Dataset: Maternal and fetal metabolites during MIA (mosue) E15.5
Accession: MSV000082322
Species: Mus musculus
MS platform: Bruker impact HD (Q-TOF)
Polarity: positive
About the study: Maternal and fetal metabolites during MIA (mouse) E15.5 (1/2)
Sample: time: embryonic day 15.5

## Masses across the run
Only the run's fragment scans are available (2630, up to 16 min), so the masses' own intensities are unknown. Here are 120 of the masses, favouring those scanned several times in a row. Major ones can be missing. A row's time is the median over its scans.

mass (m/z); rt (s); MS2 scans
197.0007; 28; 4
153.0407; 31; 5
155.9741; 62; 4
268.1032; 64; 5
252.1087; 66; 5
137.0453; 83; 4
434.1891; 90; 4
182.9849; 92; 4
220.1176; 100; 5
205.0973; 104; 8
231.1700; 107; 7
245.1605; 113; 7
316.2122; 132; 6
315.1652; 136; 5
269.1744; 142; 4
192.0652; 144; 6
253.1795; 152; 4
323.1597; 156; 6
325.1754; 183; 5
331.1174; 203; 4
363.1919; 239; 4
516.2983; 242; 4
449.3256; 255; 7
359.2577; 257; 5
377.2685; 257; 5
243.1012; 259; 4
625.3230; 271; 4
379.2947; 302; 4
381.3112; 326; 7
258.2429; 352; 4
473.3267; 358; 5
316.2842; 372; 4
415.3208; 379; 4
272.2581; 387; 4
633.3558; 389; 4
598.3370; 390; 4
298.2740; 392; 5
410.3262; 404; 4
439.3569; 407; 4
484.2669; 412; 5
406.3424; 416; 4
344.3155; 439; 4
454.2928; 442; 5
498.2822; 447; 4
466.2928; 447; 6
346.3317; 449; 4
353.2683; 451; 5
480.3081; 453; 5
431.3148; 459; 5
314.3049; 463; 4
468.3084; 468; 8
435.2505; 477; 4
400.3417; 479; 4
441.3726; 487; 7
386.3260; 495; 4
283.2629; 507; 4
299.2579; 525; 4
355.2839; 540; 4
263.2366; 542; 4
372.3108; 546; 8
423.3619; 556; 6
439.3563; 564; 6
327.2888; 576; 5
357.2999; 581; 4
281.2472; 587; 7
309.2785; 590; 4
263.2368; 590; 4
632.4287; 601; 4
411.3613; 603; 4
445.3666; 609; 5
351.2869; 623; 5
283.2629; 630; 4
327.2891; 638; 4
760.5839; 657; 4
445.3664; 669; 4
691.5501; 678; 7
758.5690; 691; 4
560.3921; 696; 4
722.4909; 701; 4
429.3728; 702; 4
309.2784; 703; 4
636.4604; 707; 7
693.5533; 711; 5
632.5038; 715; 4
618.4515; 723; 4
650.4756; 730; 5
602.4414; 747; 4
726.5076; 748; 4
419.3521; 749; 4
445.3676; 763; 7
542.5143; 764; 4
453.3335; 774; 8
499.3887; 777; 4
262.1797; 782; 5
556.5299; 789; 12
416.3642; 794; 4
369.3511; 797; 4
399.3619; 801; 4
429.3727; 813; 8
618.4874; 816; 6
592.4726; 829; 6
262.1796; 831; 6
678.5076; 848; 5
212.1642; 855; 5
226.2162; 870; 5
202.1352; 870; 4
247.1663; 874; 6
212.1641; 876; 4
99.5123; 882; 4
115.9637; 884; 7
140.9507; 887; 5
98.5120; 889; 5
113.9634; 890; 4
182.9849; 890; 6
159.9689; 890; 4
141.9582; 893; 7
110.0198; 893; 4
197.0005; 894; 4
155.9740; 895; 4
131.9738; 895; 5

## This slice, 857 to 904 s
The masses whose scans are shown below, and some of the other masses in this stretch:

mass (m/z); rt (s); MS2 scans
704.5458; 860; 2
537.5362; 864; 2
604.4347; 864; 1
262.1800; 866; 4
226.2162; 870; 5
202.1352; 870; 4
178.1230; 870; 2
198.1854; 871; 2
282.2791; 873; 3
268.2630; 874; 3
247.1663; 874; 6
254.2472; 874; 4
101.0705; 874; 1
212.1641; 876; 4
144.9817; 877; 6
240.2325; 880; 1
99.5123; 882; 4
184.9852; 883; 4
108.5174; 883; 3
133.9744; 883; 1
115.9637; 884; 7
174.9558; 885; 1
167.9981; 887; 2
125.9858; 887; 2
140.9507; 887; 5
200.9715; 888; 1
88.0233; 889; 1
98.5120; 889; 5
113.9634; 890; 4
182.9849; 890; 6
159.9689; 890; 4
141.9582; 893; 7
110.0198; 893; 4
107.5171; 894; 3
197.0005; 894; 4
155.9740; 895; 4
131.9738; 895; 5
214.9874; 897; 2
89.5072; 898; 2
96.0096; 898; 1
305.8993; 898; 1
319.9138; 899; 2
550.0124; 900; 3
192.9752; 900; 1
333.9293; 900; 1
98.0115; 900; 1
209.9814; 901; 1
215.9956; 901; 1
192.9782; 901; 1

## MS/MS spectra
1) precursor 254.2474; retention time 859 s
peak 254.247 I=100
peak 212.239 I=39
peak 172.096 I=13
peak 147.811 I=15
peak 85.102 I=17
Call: Tentative composition C16H32NO+.

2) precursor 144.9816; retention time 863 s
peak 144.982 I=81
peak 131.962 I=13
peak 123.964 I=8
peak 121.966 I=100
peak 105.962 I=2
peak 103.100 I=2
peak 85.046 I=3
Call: Likely inorganic or metal-containing ion.

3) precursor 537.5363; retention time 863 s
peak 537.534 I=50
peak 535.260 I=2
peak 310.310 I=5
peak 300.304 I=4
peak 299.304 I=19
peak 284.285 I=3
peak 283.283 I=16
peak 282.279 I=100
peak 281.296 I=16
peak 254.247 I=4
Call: [M+H]+ of C34H68N2O2; a weak lead is N-[2-(hexadecanoylamino)ethyl]hexadecanamide, CCCCCCCCCCCCCCCC(=O)NCCNC(=O)CCCCCCCCCCCCCCC or something close to it. Class: Fatty Acyls.
Assigned peaks: 281.296 = C18H37N2+ | 282.279 = C18H36NO+ | 299.304 = C18H39N2O+ | 310.310 = C20H40NO+ | 537.534 = C34H69N2O2+ precursor

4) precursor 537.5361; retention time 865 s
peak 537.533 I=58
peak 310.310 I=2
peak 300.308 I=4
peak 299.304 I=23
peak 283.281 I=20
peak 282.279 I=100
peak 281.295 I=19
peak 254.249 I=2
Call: [M+H]+ of C34H68N2O2; a weak lead is N-[2-(hexadecanoylamino)ethyl]hexadecanamide, CCCCCCCCCCCCCCCC(=O)NCCNC(=O)CCCCCCCCCCCCCCC or something close to it. Class: Fatty Acyls.
Assigned peaks: 281.295 = C18H37N2+ | 282.279 = C18H36NO+ | 299.304 = C18H39N2O+ | 537.533 = C34H69N2O2+ precursor

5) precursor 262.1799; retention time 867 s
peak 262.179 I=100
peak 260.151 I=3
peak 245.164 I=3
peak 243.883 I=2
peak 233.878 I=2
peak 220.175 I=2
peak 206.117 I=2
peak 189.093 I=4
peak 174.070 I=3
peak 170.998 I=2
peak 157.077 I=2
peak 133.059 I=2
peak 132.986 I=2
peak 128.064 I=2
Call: C16H24NO2+; most likely C16H23NO2 as [M+H]+. No structure assigned.

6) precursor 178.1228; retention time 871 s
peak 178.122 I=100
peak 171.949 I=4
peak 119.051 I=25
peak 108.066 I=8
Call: Tentative composition C11H16NO+.

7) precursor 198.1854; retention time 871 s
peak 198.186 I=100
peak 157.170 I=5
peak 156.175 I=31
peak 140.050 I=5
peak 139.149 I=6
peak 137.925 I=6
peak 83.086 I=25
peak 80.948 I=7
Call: Precursor loses C2H2O to 156.175. Low-mass fragments fit 157.170 C9H21N2+, 83.086 C6H11+. No formula scored well. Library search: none.

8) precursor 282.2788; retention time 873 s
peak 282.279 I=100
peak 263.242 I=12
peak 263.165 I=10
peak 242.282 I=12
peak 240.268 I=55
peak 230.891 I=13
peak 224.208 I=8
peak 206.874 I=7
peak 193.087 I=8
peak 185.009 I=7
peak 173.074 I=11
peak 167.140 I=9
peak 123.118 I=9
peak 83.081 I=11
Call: C18H36NO+; most likely C18H35NO as [M+H]+. No structure assigned.

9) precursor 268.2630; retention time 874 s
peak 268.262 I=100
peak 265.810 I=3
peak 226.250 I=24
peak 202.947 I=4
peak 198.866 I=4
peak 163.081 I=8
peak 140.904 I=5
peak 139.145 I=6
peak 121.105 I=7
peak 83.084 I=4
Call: Tentative composition C17H34NO+. A better scan would help confirm this.

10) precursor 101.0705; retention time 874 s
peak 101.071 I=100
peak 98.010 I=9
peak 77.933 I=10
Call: Tentative composition C4H9N2O+. A better scan would help confirm this.

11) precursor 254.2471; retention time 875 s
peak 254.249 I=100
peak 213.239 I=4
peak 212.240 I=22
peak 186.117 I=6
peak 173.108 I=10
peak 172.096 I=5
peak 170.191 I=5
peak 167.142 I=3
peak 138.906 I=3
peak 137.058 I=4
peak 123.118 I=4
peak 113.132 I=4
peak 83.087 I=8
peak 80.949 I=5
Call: Tentative composition C16H32NO+. A better scan would help confirm this.

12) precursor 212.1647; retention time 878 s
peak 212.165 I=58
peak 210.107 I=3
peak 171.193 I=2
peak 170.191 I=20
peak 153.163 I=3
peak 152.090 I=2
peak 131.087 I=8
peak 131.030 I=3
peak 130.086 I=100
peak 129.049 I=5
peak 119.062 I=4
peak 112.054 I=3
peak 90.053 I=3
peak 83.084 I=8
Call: Composition C12H22NO2+; not identified further. A better scan would help confirm this.
Assigned peaks: 130.086 = C6H12NO2+ (loss of C6H10) | 212.165 = C12H22NO2+ precursor
Chance of each structure for C12H21NO2 [M+H]+: 1-cyclohexylpiperidine-2-carboxylic acid, O=C(O)C1CCCCN1C1CCCCC1 (0.22) | 1-(cyclohexylamino)cyclopentane-1-carboxylic acid, O=C(O)C1(NC2CCCCC2)CCCC1 (0.18) | cyclohexyl piperidine-2-carboxylate, O=C(OC1CCCCC1)C1CCCCN1 (0.04) | other (0.56)

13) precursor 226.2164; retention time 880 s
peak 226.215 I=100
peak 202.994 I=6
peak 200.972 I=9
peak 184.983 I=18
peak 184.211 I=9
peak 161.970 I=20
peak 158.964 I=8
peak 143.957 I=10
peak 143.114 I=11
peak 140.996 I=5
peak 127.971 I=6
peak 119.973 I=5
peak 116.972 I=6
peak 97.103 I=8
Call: Tentative composition C14H28NO+. This spectrum alone may not be enough to confirm it.

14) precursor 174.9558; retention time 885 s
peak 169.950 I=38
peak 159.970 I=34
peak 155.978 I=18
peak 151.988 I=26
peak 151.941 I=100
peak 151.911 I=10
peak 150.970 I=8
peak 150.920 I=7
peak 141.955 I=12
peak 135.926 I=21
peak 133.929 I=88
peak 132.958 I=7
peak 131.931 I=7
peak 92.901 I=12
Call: Likely inorganic or metal-containing ion.

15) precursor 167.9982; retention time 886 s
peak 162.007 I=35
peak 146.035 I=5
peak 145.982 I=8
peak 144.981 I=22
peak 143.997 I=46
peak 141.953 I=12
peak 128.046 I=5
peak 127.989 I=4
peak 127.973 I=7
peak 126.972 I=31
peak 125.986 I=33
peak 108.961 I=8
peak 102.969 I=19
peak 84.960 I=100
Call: Likely inorganic or metal-containing ion.

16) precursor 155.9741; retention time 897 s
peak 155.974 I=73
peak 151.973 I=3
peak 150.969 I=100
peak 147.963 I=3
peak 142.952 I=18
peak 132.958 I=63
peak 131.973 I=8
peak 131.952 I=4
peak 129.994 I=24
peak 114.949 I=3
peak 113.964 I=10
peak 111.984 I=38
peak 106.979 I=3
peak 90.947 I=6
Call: Likely inorganic or metal-containing ion.

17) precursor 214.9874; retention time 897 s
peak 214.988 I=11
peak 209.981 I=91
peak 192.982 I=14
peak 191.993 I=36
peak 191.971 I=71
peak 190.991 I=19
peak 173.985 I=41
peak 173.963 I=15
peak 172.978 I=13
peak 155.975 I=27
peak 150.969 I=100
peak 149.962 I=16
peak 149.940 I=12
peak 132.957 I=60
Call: Likely inorganic or metal-containing ion.

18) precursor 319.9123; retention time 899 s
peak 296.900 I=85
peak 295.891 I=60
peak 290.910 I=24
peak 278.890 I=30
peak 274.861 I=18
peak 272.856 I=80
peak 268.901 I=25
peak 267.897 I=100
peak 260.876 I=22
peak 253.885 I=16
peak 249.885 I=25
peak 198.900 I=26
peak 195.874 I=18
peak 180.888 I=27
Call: Likely inorganic or metal-containing ion.

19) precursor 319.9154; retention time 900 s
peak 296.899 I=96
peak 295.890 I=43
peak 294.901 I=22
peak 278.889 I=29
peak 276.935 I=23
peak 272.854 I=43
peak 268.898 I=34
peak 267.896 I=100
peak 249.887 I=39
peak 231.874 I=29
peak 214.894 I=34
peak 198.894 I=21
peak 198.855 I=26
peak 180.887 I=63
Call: Likely inorganic or metal-containing ion.

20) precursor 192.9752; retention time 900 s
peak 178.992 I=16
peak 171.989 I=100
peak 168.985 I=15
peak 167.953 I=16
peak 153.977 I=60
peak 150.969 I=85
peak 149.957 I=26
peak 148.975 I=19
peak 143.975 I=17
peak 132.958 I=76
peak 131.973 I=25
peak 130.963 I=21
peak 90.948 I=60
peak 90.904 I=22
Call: Likely inorganic or metal-containing ion.

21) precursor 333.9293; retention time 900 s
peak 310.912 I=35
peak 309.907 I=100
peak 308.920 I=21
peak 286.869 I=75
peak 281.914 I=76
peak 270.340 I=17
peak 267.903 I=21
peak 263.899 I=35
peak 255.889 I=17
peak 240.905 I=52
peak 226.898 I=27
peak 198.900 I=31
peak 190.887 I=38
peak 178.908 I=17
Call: Likely inorganic or metal-containing ion.

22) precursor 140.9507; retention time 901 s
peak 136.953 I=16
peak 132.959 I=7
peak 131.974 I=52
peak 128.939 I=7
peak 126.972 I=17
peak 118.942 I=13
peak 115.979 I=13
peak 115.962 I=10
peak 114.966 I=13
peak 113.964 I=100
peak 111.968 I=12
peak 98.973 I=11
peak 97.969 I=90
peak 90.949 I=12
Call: Likely inorganic or metal-containing ion.

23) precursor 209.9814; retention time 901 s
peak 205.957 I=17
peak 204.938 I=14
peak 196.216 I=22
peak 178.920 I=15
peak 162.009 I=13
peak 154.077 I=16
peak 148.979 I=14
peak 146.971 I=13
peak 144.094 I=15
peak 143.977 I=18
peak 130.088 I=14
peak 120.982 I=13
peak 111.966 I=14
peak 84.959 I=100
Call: Likely inorganic or metal-containing ion.

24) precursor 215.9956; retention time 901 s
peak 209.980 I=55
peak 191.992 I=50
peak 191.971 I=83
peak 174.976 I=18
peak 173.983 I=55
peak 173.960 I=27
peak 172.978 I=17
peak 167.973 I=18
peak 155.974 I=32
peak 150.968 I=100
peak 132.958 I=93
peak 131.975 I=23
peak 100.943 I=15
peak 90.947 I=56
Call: Likely inorganic or metal-containing ion.

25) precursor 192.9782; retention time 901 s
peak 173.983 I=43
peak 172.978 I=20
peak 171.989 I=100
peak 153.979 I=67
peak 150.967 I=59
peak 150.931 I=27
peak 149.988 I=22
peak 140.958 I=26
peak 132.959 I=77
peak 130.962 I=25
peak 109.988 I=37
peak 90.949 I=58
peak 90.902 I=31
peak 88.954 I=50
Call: Likely inorganic or metal-containing ion.

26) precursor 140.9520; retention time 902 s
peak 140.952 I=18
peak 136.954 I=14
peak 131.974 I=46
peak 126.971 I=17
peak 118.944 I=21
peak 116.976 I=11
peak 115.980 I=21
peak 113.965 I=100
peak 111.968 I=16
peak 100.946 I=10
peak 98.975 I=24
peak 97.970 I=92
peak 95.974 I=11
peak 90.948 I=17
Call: Likely inorganic or metal-containing ion.

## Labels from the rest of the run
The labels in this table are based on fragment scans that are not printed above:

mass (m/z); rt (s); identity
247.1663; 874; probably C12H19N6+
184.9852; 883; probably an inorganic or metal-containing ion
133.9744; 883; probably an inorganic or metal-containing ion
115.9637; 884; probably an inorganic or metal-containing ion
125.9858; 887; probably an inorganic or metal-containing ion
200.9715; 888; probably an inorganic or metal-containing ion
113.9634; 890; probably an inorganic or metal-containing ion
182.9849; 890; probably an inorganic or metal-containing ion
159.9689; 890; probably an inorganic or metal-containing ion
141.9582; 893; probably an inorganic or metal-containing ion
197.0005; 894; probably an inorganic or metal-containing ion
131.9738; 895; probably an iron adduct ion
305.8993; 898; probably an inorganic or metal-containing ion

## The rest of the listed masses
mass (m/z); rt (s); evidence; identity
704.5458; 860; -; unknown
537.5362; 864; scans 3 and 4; tentatively N-[2-(hexadecanoylamino)ethyl]hexadecanamide or an isomer, C34H68N2O2 [M+H]+, usually a lab contaminant
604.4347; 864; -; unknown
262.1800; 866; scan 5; probably C16H23NO2 [M+H]+
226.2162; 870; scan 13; tentatively C14H28NO+
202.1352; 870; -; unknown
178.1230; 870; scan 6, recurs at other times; tentatively C11H16NO+ (perhaps background, or a peak's tail)
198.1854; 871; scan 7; unknown
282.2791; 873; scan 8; probably C18H35NO [M+H]+
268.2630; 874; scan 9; tentatively C17H34NO+
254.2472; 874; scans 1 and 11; tentatively C16H32NO+
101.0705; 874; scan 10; tentatively C4H9N2O+
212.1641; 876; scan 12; probably C12H22NO2+
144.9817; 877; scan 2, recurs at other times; probably an inorganic or metal-containing ion (perhaps background, or a peak's tail)
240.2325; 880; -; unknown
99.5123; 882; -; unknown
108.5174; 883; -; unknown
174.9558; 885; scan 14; probably an inorganic or metal-containing ion
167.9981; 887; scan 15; probably an inorganic or metal-containing ion
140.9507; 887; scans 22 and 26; probably an inorganic or metal-containing ion
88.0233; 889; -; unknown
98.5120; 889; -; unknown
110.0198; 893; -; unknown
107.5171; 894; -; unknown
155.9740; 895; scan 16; probably an inorganic or metal-containing ion
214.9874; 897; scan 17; probably an inorganic or metal-containing ion
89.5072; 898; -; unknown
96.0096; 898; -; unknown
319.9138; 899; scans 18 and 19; probably an inorganic or metal-containing ion
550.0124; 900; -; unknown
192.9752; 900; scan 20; probably an inorganic or metal-containing ion
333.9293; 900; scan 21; probably an inorganic or metal-containing ion
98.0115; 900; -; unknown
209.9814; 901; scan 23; probably an inorganic or metal-containing ion
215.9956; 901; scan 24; probably an inorganic or metal-containing ion
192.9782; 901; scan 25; probably an inorganic or metal-containing ion